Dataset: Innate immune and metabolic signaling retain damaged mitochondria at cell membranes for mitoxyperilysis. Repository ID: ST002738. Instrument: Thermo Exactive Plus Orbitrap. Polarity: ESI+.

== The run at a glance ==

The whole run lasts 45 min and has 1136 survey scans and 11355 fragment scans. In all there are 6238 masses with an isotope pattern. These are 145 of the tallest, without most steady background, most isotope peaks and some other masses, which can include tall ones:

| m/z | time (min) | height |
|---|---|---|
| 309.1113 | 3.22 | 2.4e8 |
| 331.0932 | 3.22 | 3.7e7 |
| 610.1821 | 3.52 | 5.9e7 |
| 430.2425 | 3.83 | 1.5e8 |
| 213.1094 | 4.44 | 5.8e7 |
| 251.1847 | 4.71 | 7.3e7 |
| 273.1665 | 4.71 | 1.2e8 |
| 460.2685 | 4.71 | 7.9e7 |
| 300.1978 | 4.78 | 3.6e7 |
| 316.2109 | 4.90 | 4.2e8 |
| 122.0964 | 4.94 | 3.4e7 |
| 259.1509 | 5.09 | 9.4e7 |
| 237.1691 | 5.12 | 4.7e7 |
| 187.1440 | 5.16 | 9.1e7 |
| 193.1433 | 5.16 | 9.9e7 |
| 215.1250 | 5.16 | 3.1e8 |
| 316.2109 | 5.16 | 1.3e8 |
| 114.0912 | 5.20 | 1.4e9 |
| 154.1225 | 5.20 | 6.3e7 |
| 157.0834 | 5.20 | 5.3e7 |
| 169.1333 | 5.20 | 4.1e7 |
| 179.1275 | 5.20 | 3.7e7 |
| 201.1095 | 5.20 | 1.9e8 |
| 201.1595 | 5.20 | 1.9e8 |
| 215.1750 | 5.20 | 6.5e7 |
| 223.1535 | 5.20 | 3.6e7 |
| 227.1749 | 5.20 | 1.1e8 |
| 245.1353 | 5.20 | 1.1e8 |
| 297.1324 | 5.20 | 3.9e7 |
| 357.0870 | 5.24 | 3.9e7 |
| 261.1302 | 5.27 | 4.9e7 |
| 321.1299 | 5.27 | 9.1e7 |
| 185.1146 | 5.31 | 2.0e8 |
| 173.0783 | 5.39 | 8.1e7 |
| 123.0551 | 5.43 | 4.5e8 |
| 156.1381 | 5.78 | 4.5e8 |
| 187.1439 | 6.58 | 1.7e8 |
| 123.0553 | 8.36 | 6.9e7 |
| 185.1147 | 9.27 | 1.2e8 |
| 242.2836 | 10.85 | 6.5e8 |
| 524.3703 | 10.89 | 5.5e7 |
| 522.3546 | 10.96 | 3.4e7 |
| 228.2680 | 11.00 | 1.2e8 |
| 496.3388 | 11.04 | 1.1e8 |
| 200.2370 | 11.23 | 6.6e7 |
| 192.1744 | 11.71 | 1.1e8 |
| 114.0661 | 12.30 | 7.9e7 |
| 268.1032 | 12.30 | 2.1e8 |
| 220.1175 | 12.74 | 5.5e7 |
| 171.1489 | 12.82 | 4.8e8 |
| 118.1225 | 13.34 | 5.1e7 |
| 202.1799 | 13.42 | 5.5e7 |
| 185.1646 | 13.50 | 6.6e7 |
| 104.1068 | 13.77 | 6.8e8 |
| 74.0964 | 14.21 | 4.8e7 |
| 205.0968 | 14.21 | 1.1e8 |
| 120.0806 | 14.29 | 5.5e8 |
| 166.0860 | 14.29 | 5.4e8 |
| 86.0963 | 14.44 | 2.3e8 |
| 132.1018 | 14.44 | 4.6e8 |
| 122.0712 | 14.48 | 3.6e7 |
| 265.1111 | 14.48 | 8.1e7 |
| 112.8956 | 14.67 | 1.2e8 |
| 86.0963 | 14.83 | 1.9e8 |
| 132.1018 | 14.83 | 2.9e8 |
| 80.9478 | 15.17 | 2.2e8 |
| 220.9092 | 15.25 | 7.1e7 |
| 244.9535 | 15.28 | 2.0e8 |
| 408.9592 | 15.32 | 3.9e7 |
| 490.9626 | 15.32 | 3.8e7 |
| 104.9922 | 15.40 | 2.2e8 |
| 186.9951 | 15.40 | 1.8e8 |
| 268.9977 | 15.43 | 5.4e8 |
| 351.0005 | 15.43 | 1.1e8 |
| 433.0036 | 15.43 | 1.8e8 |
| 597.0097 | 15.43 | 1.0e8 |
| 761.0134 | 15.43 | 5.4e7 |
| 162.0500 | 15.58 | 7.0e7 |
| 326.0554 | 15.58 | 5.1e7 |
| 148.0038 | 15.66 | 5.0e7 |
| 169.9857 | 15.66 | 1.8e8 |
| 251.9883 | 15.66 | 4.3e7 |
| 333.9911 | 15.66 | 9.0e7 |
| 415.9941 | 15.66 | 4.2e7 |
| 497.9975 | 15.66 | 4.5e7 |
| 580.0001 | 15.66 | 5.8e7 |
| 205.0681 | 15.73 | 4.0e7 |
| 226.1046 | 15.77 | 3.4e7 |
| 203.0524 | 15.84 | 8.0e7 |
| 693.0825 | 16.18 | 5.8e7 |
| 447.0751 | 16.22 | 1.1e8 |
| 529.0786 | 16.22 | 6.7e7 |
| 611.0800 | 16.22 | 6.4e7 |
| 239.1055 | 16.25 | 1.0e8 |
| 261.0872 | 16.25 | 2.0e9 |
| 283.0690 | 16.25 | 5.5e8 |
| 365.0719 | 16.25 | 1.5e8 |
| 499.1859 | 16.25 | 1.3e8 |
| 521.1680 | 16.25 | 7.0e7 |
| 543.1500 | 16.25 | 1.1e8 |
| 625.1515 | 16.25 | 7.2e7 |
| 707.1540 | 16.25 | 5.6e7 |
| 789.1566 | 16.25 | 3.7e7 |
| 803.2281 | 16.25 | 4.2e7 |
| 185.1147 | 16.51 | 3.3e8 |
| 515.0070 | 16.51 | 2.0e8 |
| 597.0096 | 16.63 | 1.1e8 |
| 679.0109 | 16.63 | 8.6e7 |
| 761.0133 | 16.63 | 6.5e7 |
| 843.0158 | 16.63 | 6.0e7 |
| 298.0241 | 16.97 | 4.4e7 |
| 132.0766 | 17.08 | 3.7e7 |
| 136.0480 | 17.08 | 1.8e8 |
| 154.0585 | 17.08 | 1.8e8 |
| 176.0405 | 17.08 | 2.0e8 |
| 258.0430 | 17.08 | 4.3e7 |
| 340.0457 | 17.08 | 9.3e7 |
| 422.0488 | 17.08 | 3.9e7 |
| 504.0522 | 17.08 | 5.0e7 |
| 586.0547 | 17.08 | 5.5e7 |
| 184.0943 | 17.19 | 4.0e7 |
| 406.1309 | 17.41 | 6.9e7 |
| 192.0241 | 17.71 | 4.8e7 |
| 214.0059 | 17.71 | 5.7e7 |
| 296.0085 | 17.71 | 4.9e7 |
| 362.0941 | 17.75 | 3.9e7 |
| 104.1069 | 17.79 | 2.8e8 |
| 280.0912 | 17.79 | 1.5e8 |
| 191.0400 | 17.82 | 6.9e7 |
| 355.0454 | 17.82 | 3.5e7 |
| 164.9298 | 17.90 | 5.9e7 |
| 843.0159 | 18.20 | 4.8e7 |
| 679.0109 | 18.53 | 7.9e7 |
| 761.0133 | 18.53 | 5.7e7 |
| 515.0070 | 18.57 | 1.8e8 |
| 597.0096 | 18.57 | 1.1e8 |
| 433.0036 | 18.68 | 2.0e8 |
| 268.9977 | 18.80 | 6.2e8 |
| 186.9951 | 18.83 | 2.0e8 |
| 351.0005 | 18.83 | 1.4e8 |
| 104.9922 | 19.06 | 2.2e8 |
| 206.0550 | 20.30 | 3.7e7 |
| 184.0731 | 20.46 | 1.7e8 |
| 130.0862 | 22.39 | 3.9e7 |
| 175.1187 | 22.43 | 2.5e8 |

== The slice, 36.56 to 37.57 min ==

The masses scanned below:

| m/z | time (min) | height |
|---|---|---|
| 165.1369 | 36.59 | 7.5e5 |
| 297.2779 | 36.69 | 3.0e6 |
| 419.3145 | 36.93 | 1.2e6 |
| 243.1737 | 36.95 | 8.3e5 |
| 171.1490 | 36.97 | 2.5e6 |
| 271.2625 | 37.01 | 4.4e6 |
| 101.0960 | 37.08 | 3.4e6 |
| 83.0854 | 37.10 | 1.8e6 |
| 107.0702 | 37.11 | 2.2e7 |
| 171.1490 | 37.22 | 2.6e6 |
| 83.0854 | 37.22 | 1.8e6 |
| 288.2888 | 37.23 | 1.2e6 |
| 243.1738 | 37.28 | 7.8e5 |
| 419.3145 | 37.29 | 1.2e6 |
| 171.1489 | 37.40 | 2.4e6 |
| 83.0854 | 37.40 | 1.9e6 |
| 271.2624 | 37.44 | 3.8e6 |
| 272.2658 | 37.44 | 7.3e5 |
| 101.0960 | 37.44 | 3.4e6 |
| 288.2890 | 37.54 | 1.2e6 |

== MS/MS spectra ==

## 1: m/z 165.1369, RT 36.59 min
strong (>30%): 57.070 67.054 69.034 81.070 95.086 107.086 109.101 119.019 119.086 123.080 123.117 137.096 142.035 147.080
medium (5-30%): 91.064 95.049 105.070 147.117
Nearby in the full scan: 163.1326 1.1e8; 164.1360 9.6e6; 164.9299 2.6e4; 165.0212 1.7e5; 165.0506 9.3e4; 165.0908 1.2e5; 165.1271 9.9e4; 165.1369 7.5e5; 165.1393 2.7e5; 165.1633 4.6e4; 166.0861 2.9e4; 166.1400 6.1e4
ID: By mass alone: 123.117 C9H15+, 119.086 C9H11+, 109.101 C8H13+, 107.086 C8H11+, 105.070 C8H9+, 95.086 C7H11+, 81.070 C6H9+, 67.054 C5H7+, 57.070 C4H9+. The spectrum may be mixed.

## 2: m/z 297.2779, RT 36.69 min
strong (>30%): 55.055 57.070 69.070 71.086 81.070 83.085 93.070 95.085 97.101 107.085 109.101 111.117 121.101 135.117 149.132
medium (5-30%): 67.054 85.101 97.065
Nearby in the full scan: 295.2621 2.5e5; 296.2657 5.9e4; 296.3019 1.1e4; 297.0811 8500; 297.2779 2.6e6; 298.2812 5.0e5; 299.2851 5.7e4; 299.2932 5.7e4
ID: A weak lead: FA 18:1 methyl ester, C19H36O2, [M+H]+. (p = 0.65).
Assigned peaks:
55.055 = C4H7+
57.070 = C4H9+
67.054 = C5H7+
69.070 = C5H9+
71.086 = C5H11+
81.070 = C6H9+
83.085 = C6H11+
85.101 = C6H13+
93.070 = C7H9+
95.085 = C7H11+
97.065 = C6H9O+
97.101 = C7H13+
107.085 = C8H11+
109.101 = C8H13+
111.117 = C8H15+
121.101 = C9H13+
135.117 = C10H15+
149.132 = C11H17+

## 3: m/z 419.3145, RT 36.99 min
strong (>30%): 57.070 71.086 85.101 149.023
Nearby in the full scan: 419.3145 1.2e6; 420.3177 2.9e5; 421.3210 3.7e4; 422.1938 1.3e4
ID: Formula only (level 4): ion C26H43O4+; adduct uncertain.
Assigned peaks:
57.070 = C4H9+
71.086 = C5H11+
85.101 = C6H13+
149.023 = C8H5O3+

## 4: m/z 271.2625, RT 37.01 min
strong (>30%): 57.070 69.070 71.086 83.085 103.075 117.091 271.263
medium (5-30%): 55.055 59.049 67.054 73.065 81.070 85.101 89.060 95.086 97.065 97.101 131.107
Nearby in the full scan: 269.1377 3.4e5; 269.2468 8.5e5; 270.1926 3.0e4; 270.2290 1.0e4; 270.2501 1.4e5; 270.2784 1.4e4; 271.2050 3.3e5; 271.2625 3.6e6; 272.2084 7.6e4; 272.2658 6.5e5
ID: The ion is C17H35O2+. (p = 1.00).
Assigned peaks:
55.055 = C4H7+
57.070 = C4H9+
59.049 = C3H7O+
67.054 = C5H7+
69.070 = C5H9+
71.086 = C5H11+
73.065 = C4H9O+
81.070 = C6H9+
83.085 = C6H11+
85.101 = C6H13+
95.086 = C7H11+
97.065 = C6H9O+
97.101 = C7H13+
103.075 = C5H11O2+
117.091 = C6H13O2+
131.107 = C7H15O2+
271.263 = C17H35O2+ (precursor)

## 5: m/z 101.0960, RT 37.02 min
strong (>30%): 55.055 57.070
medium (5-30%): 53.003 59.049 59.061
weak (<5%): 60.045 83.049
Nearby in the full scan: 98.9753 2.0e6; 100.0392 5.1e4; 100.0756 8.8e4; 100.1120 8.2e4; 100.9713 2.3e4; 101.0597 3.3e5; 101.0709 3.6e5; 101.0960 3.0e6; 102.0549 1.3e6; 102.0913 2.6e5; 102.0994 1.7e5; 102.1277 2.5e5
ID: Likely formula C6H12O ([M+H]+, ion C6H13O+). (p = 0.91). Likely class: Organooxygen compounds.
Assigned peaks:
55.055 = C4H7+ loss of C2H6O
57.070 = C4H9+ loss of C2H4O
59.049 = C3H7O+ loss of C3H6
Candidates, with the chance of each:
n-Butyl vinyl ether, C=COCCCC as [M+H]+: 0.16
2-Butoxyethanol, CCCCOCCO as [M+H-H2O]+: 0.04
1-ethenoxy-2-methylpropane, C=COCC(C)C as [M+H]+: 0.04
3-methylpentanal, CCC(C)CC=O as [M+H]+: 0.03
3,3-Dimethylbutyraldehyde, CC(C)(C)CC=O as [M+H]+: 0.03
other: 0.70

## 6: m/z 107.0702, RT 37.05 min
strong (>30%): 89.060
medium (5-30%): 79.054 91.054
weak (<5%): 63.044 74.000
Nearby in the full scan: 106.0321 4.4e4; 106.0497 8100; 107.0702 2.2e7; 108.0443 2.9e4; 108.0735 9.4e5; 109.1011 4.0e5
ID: The ion is C4H11O3+. (p = 1.00). Likely class: Organooxygen compounds.
Assigned peaks:
63.044 = C2H7O2+ loss of C2H4O
89.060 = C4H9O2+ loss of H2O

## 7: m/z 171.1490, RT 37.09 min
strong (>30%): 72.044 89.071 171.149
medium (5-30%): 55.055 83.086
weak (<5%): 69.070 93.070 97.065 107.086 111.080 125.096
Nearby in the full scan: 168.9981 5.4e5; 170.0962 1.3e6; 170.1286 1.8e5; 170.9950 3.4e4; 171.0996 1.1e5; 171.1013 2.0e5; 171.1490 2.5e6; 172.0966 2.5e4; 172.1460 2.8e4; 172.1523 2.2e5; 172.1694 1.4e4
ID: Likely formula C9H18N2O ([M+H]+, ion C9H19N2O+). (p = 0.89).
Assigned peaks:
55.055 = C4H7+
72.044 = C3H6NO+ loss of C6H13N
83.086 = C6H11+ loss of C3H8N2O
89.071 = C3H9N2O+ loss of C6H10
171.149 = C9H19N2O+ (precursor)
Candidates for C9H18N2O [M+H]+, with the chance of each:
3-Cyclohexyl-1,1-dimethylurea, CN(C)C(=O)NC1CCCCC1: 0.28
other: 0.72

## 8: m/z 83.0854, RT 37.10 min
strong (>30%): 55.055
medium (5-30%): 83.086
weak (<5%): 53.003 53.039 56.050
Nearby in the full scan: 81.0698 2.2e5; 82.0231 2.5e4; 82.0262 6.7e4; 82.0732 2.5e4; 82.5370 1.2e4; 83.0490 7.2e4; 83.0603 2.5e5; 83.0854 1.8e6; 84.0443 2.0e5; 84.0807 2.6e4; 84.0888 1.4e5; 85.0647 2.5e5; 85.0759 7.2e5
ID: The ion is C6H11+. (p = 0.99).
Assigned peaks:
55.055 = C4H7+ loss of C2H4
83.086 = C6H11+ (precursor)

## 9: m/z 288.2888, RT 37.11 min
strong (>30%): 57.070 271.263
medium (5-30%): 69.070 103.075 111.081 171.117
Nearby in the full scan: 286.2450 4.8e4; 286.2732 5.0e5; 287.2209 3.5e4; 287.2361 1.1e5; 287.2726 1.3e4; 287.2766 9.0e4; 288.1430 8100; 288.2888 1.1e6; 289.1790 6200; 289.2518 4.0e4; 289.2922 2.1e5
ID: Likely formula C17H34O2 ([M+NH4]+, ion C17H38NO2+). (p = 0.83).
Assigned peaks:
57.070 = C4H9+
69.070 = C5H9+
103.075 = C5H11O2+
111.081 = C7H11O+
271.263 = C17H35O2+ loss of NH3

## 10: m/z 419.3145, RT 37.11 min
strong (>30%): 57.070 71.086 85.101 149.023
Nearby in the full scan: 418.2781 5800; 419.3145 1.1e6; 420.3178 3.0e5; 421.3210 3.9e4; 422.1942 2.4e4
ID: Level 4: C26H43O4+.
Assigned peaks:
57.070 = C4H9+
71.086 = C5H11+
85.101 = C6H13+
149.023 = C8H5O3+

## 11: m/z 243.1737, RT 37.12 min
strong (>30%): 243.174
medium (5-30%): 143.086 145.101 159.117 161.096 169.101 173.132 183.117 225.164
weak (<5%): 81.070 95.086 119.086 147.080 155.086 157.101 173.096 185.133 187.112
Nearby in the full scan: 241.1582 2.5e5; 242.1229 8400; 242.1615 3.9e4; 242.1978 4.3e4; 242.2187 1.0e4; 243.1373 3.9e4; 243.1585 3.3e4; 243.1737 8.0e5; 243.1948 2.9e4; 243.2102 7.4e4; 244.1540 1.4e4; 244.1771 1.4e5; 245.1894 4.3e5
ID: The ion is C17H23O+. (p = 1.00).
Assigned peaks:
81.070 = C6H9+
95.086 = C7H11+
119.086 = C9H11+
143.086 = C11H11+
145.101 = C11H13+ loss of C6H10O
147.080 = C10H11O+ loss of C7H12
155.086 = C12H11+ loss of C5H12O
157.101 = C12H13+ loss of C5H10O
159.117 = C12H15+ loss of C5H8O
161.096 = C11H13O+ loss of C6H10
169.101 = C13H13+ loss of C4H10O
173.096 = C12H13O+ loss of C5H10
173.132 = C13H17+ loss of C4H6O
183.117 = C14H15+ loss of C3H8O
185.133 = C14H17+ loss of C3H6O
187.112 = C13H15O+ loss of C4H8
225.164 = C17H21+ loss of H2O
243.174 = C17H23O+ (precursor)
Candidates, with the chance of each:
falcarindiol, C=CC(O)C#CC#CC(O)C=CCCCCCCC as [M+H-H2O]+: 0.08
1,1,4a,6-tetramethyl-2,3,4,9a-tetrahydrofluoren-9-one, Cc1ccc2c(c1)C1(C)CCCC(C)(C)C1C2=O as [M+H]+: 0.05
other: 0.87

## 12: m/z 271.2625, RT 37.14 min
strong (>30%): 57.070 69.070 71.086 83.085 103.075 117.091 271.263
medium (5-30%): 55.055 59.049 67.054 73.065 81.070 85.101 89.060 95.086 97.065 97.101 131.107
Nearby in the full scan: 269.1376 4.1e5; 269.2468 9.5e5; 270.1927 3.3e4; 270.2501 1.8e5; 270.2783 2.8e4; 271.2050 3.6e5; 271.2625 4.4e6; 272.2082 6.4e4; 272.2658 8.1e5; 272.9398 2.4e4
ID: The ion is C17H35O2+. (p = 1.00). Likely class: Fatty Acyls.
Assigned peaks:
55.055 = C4H7+
57.070 = C4H9+
59.049 = C3H7O+
67.054 = C5H7+
69.070 = C5H9+
71.086 = C5H11+
73.065 = C4H9O+
81.070 = C6H9+
83.085 = C6H11+
85.101 = C6H13+
95.086 = C7H11+
97.065 = C6H9O+
97.101 = C7H13+
103.075 = C5H11O2+
117.091 = C6H13O2+
131.107 = C7H15O2+
271.263 = C17H35O2+ (precursor)

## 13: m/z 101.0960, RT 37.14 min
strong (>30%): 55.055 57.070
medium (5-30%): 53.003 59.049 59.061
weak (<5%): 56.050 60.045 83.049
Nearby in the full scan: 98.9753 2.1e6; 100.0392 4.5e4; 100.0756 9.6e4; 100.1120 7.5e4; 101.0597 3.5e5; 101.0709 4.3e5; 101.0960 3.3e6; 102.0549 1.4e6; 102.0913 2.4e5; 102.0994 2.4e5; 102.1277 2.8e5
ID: Likely formula C6H12O ([M+H]+, ion C6H13O+). (p = 0.91). Likely class: Organooxygen compounds.
Assigned peaks:
55.055 = C4H7+ loss of C2H6O
57.070 = C4H9+ loss of C2H4O
59.049 = C3H7O+ loss of C3H6
Candidates, with the chance of each:
n-Butyl vinyl ether, C=COCCCC as [M+H]+: 0.16
2-Butoxyethanol, CCCCOCCO as [M+H-H2O]+: 0.04
1-ethenoxy-2-methylpropane, C=COCC(C)C as [M+H]+: 0.04
3-methylpentanal, CCC(C)CC=O as [M+H]+: 0.03
3,3-Dimethylbutyraldehyde, CC(C)(C)CC=O as [M+H]+: 0.03
other: 0.70

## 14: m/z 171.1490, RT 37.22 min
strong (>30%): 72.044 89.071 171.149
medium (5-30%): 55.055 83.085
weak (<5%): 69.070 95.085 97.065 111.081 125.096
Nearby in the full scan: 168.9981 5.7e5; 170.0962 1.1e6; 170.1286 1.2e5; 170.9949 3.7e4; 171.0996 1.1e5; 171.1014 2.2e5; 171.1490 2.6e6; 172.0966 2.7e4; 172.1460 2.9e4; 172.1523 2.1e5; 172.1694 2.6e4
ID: Likely formula C9H18N2O ([M+H]+, ion C9H19N2O+). (p = 0.92).
Assigned peaks:
55.055 = C4H7+
69.070 = C5H9+
72.044 = C3H6NO+ loss of C6H13N
83.085 = C6H11+ loss of C3H8N2O
89.071 = C3H9N2O+ loss of C6H10
171.149 = C9H19N2O+ (precursor)
Candidates for C9H18N2O [M+H]+, with the chance of each:
3-Cyclohexyl-1,1-dimethylurea, CN(C)C(=O)NC1CCCCC1: 0.49
other: 0.51

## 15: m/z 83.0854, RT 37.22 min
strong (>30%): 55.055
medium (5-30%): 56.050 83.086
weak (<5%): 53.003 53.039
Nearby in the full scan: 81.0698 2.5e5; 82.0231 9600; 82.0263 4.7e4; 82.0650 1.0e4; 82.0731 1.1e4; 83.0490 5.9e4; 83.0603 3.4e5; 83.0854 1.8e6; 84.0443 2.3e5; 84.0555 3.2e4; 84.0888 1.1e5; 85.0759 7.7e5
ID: The ion is C6H11+. May be an in-source fragment. (p = 0.99).
Assigned peaks:
55.055 = C4H7+ loss of C2H4
83.086 = C6H11+ (precursor)

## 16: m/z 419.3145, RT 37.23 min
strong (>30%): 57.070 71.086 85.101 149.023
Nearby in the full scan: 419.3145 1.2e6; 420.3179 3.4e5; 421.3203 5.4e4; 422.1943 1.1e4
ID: The ion is best explained as C26H43O4+.
Assigned peaks:
57.070 = C4H9+
71.086 = C5H11+
85.101 = C6H13+
149.023 = C8H5O3+

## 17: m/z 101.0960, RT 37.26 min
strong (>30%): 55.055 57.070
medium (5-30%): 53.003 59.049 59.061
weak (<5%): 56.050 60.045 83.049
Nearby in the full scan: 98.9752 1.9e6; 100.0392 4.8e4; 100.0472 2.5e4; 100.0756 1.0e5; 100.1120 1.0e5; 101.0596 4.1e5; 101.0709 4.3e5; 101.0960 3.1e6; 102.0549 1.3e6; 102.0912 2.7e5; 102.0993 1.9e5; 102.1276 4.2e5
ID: Likely formula C6H12O ([M+H]+, ion C6H13O+). (p = 0.91).
Assigned peaks:
55.055 = C4H7+ loss of C2H6O
57.070 = C4H9+ loss of C2H4O
59.049 = C3H7O+ loss of C3H6
Candidates, with the chance of each:
n-Butyl vinyl ether, C=COCCCC as [M+H]+: 0.16
2-Butoxyethanol, CCCCOCCO as [M+H-H2O]+: 0.04
1-ethenoxy-2-methylpropane, C=COCC(C)C as [M+H]+: 0.04
3-methylpentanal, CCC(C)CC=O as [M+H]+: 0.03
3,3-Dimethylbutyraldehyde, CC(C)(C)CC=O as [M+H]+: 0.03
other: 0.70

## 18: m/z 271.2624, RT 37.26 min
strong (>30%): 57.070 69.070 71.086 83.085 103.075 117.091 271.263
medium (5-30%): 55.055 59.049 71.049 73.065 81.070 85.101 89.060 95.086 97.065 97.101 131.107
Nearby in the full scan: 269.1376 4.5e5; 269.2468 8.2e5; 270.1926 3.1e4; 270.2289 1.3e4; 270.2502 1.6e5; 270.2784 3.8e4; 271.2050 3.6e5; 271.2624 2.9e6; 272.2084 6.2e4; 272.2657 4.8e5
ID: The ion is C17H35O2+. (p = 1.00). Likely class: Fatty Acyls.
Assigned peaks:
55.055 = C4H7+
57.070 = C4H9+
59.049 = C3H7O+
69.070 = C5H9+
71.049 = C4H7O+
71.086 = C5H11+
73.065 = C4H9O+
81.070 = C6H9+
83.085 = C6H11+
85.101 = C6H13+
95.086 = C7H11+
97.065 = C6H9O+
97.101 = C7H13+
103.075 = C5H11O2+
117.091 = C6H13O2+
131.107 = C7H15O2+
271.263 = C17H35O2+ (precursor)

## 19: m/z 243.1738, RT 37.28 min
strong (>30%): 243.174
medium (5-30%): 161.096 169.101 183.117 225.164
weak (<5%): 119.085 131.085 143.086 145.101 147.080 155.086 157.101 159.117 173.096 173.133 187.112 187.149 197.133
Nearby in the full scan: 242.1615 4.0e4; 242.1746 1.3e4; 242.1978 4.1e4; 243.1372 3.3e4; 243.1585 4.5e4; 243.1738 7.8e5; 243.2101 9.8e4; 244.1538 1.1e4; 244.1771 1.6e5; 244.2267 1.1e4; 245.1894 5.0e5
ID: The ion is C17H23O+. (p = 1.00).
Assigned peaks:
119.085 = C9H11+
131.085 = C10H11+
143.086 = C11H11+
145.101 = C11H13+ loss of C6H10O
147.080 = C10H11O+ loss of C7H12
155.086 = C12H11+ loss of C5H12O
157.101 = C12H13+ loss of C5H10O
159.117 = C12H15+ loss of C5H8O
161.096 = C11H13O+ loss of C6H10
169.101 = C13H13+ loss of C4H10O
173.096 = C12H13O+ loss of C5H10
173.133 = C13H17+ loss of C4H6O
183.117 = C14H15+ loss of C3H8O
187.112 = C13H15O+ loss of C4H8
187.149 = C14H19+ loss of C3H4O
197.133 = C15H17+ loss of C2H6O
225.164 = C17H21+ loss of H2O
243.174 = C17H23O+ (precursor)
Candidates, with the chance of each:
falcarindiol, C=CC(O)C#CC#CC(O)C=CCCCCCCC as [M+H-H2O]+: 0.08
1,1,4a,6-tetramethyl-2,3,4,9a-tetrahydrofluoren-9-one, Cc1ccc2c(c1)C1(C)CCCC(C)(C)C1C2=O as [M+H]+: 0.05
other: 0.87

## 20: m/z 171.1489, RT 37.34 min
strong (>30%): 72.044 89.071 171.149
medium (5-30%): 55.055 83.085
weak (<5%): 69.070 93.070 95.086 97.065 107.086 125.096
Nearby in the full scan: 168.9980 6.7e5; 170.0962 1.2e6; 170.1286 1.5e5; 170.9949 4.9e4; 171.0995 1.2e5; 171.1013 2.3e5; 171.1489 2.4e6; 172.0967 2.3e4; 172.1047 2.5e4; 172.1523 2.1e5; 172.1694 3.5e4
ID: Likely formula C9H18N2O ([M+H]+, ion C9H19N2O+). (p = 0.92).
Assigned peaks:
55.055 = C4H7+
72.044 = C3H6NO+ loss of C6H13N
83.085 = C6H11+ loss of C3H8N2O
89.071 = C3H9N2O+ loss of C6H10
171.149 = C9H19N2O+ (precursor)
Candidates for C9H18N2O [M+H]+, with the chance of each:
3-Cyclohexyl-1,1-dimethylurea, CN(C)C(=O)NC1CCCCC1: 0.49
other: 0.51

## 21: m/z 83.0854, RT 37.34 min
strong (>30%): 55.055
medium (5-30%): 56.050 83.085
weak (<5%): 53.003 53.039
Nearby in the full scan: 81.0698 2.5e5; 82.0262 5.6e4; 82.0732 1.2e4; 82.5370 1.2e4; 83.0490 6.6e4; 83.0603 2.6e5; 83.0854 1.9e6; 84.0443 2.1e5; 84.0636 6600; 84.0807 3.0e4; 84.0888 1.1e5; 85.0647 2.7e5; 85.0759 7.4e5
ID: The ion is C6H11+. May be an in-source fragment. (p = 0.99).
Assigned peaks:
55.055 = C4H7+ loss of C2H4
83.085 = C6H11+ (precursor)

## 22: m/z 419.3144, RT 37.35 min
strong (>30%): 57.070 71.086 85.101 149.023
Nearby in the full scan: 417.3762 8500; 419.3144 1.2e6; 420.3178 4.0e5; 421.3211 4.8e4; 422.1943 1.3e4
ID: Precursor ion composition C26H43O4+; no structure assigned.
Assigned peaks:
57.070 = C4H9+
71.086 = C5H11+
85.101 = C6H13+
149.023 = C8H5O3+

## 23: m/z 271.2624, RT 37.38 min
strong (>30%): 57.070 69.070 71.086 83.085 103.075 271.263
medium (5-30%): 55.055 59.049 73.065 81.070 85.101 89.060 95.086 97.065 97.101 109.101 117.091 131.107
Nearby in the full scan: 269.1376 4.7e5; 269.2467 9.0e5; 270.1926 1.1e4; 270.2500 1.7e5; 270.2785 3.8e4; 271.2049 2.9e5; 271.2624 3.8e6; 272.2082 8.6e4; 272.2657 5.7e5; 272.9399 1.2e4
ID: The ion is C17H35O2+. (p = 1.00). Likely class: Fatty Acyls.
Assigned peaks:
55.055 = C4H7+
57.070 = C4H9+
59.049 = C3H7O+
69.070 = C5H9+
71.086 = C5H11+
73.065 = C4H9O+
81.070 = C6H9+
83.085 = C6H11+
85.101 = C6H13+
95.086 = C7H11+
97.065 = C6H9O+
97.101 = C7H13+
103.075 = C5H11O2+
109.101 = C8H13+
117.091 = C6H13O2+
131.107 = C7H15O2+
271.263 = C17H35O2+ (precursor)

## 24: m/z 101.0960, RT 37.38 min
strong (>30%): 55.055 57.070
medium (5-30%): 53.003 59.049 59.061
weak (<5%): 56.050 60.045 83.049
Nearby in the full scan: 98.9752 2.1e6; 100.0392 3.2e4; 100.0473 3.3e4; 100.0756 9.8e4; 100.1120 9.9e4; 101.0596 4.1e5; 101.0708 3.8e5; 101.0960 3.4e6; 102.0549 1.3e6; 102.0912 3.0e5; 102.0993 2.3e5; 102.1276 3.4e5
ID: Likely formula C6H12O ([M+H]+, ion C6H13O+). (p = 0.91). Likely class: Organooxygen compounds.
Assigned peaks:
55.055 = C4H7+ loss of C2H6O
57.070 = C4H9+ loss of C2H4O
59.049 = C3H7O+ loss of C3H6
Candidates, with the chance of each:
n-Butyl vinyl ether, C=COCCCC as [M+H]+: 0.16
2-Butoxyethanol, CCCCOCCO as [M+H-H2O]+: 0.04
1-ethenoxy-2-methylpropane, C=COCC(C)C as [M+H]+: 0.04
3-methylpentanal, CCC(C)CC=O as [M+H]+: 0.03
3,3-Dimethylbutyraldehyde, CC(C)(C)CC=O as [M+H]+: 0.03
other: 0.70

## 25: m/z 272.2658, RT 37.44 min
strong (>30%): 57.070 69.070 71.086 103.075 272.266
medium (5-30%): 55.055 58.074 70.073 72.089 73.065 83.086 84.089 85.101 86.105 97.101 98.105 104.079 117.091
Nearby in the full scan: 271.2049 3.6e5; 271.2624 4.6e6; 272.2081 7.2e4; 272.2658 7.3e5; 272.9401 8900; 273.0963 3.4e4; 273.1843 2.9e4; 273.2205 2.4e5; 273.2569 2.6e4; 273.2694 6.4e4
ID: Likely formula C17H34O2 ([M+H]+, ion C17H35O2+). (p = 0.92) Likely class: Fatty Acyls. The selected precursor is its M+1 isotope peak.

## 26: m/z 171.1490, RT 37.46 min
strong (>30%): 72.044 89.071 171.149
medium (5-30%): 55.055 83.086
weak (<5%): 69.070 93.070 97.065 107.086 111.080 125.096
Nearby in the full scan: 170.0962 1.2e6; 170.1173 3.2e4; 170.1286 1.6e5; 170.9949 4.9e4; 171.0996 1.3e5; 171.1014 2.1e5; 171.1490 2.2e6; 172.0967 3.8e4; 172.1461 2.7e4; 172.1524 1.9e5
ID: Likely formula C9H18N2O ([M+H]+, ion C9H19N2O+). (p = 0.92).
Assigned peaks:
55.055 = C4H7+
69.070 = C5H9+
72.044 = C3H6NO+ loss of C6H13N
83.086 = C6H11+ loss of C3H8N2O
89.071 = C3H9N2O+ loss of C6H10
171.149 = C9H19N2O+ (precursor)
Candidates for C9H18N2O [M+H]+, with the chance of each:
3-Cyclohexyl-1,1-dimethylurea, CN(C)C(=O)NC1CCCCC1: 0.49
other: 0.51

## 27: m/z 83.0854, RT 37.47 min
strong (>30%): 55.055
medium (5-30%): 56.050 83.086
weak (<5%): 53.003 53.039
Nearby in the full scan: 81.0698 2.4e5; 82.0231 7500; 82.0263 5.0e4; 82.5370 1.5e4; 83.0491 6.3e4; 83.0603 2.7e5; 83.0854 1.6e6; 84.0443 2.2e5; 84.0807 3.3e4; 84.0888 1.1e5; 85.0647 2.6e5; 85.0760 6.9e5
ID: The ion is C6H11+. May be an in-source fragment. (p = 0.99).
Assigned peaks:
55.055 = C4H7+ loss of C2H4
83.086 = C6H11+ (precursor)

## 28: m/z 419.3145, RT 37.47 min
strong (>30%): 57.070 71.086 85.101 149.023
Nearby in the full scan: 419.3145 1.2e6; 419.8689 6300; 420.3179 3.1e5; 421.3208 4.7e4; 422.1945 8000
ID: The ion is best explained as C26H43O4+.
Assigned peaks:
57.070 = C4H9+
71.086 = C5H11+
85.101 = C6H13+
149.023 = C8H5O3+

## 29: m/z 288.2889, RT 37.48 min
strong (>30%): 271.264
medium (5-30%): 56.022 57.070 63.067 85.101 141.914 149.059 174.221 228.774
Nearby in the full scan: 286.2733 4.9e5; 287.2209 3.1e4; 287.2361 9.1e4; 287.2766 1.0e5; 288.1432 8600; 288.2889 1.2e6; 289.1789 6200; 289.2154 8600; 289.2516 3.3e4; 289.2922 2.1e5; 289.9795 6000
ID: [M+NH4]+ of C17H34O2; a weak lead is FA 17:0, CCCCCCCCCCCCCCCCC(=O)O or something close to it. (p = 0.56).
Assigned peaks:
57.070 = C4H9+
85.101 = C6H13+
271.264 = C17H35O2+ loss of NH3

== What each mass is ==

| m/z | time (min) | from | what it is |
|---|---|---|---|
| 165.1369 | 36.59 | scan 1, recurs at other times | unassigned (perhaps background, or a peak's tail) |
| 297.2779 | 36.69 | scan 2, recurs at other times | tentatively FA 18:1 methyl ester, C19H36O2 [M+H]+ (perhaps background, or a peak's tail) |
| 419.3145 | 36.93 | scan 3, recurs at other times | C26H43O4+ (perhaps background, or a peak's tail) |
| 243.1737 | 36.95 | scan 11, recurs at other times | C17H23O+ (perhaps background, or a peak's tail) |
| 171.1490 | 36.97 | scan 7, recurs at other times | probably C9H18N2O [M+H]+ (perhaps background, or a peak's tail) |
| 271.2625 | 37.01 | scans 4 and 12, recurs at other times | C17H35O2+ (perhaps background, or a peak's tail) |
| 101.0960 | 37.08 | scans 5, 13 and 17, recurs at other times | probably C6H12O [M+H]+ (perhaps background, or a peak's tail) |
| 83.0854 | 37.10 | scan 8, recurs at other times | C6H11+ (perhaps background, or a peak's tail) |
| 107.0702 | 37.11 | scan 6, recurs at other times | C4H11O3+ (perhaps background, or a peak's tail) |
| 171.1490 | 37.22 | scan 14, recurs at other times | probably C9H18N2O [M+H]+ (perhaps background, or a peak's tail) |
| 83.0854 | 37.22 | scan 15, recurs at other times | C6H11+ (perhaps background, or a peak's tail) |
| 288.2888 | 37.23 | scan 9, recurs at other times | probably C17H34O2 [M+NH4]+ (perhaps background, or a peak's tail) |
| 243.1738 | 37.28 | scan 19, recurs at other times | C17H23O+ (perhaps background, or a peak's tail) |
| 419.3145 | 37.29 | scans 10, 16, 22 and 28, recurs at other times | C26H43O4+ (perhaps background, or a peak's tail) |
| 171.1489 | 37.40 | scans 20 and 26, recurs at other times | probably C9H18N2O [M+H]+ (perhaps background, or a peak's tail) |
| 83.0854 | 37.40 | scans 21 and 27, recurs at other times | C6H11+ (perhaps background, or a peak's tail) |
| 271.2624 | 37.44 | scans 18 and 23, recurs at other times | C17H35O2+ (perhaps background, or a peak's tail) |
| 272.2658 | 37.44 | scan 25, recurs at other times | perhaps an isotope peak of C17H35O2+ (perhaps background, or a peak's tail) |
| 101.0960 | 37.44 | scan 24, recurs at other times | probably C6H12O [M+H]+ (perhaps background, or a peak's tail) |
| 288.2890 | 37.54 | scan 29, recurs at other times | tentatively FA 17:0 or an isomer, C17H34O2 [M+NH4]+ (perhaps background, or a peak's tail) |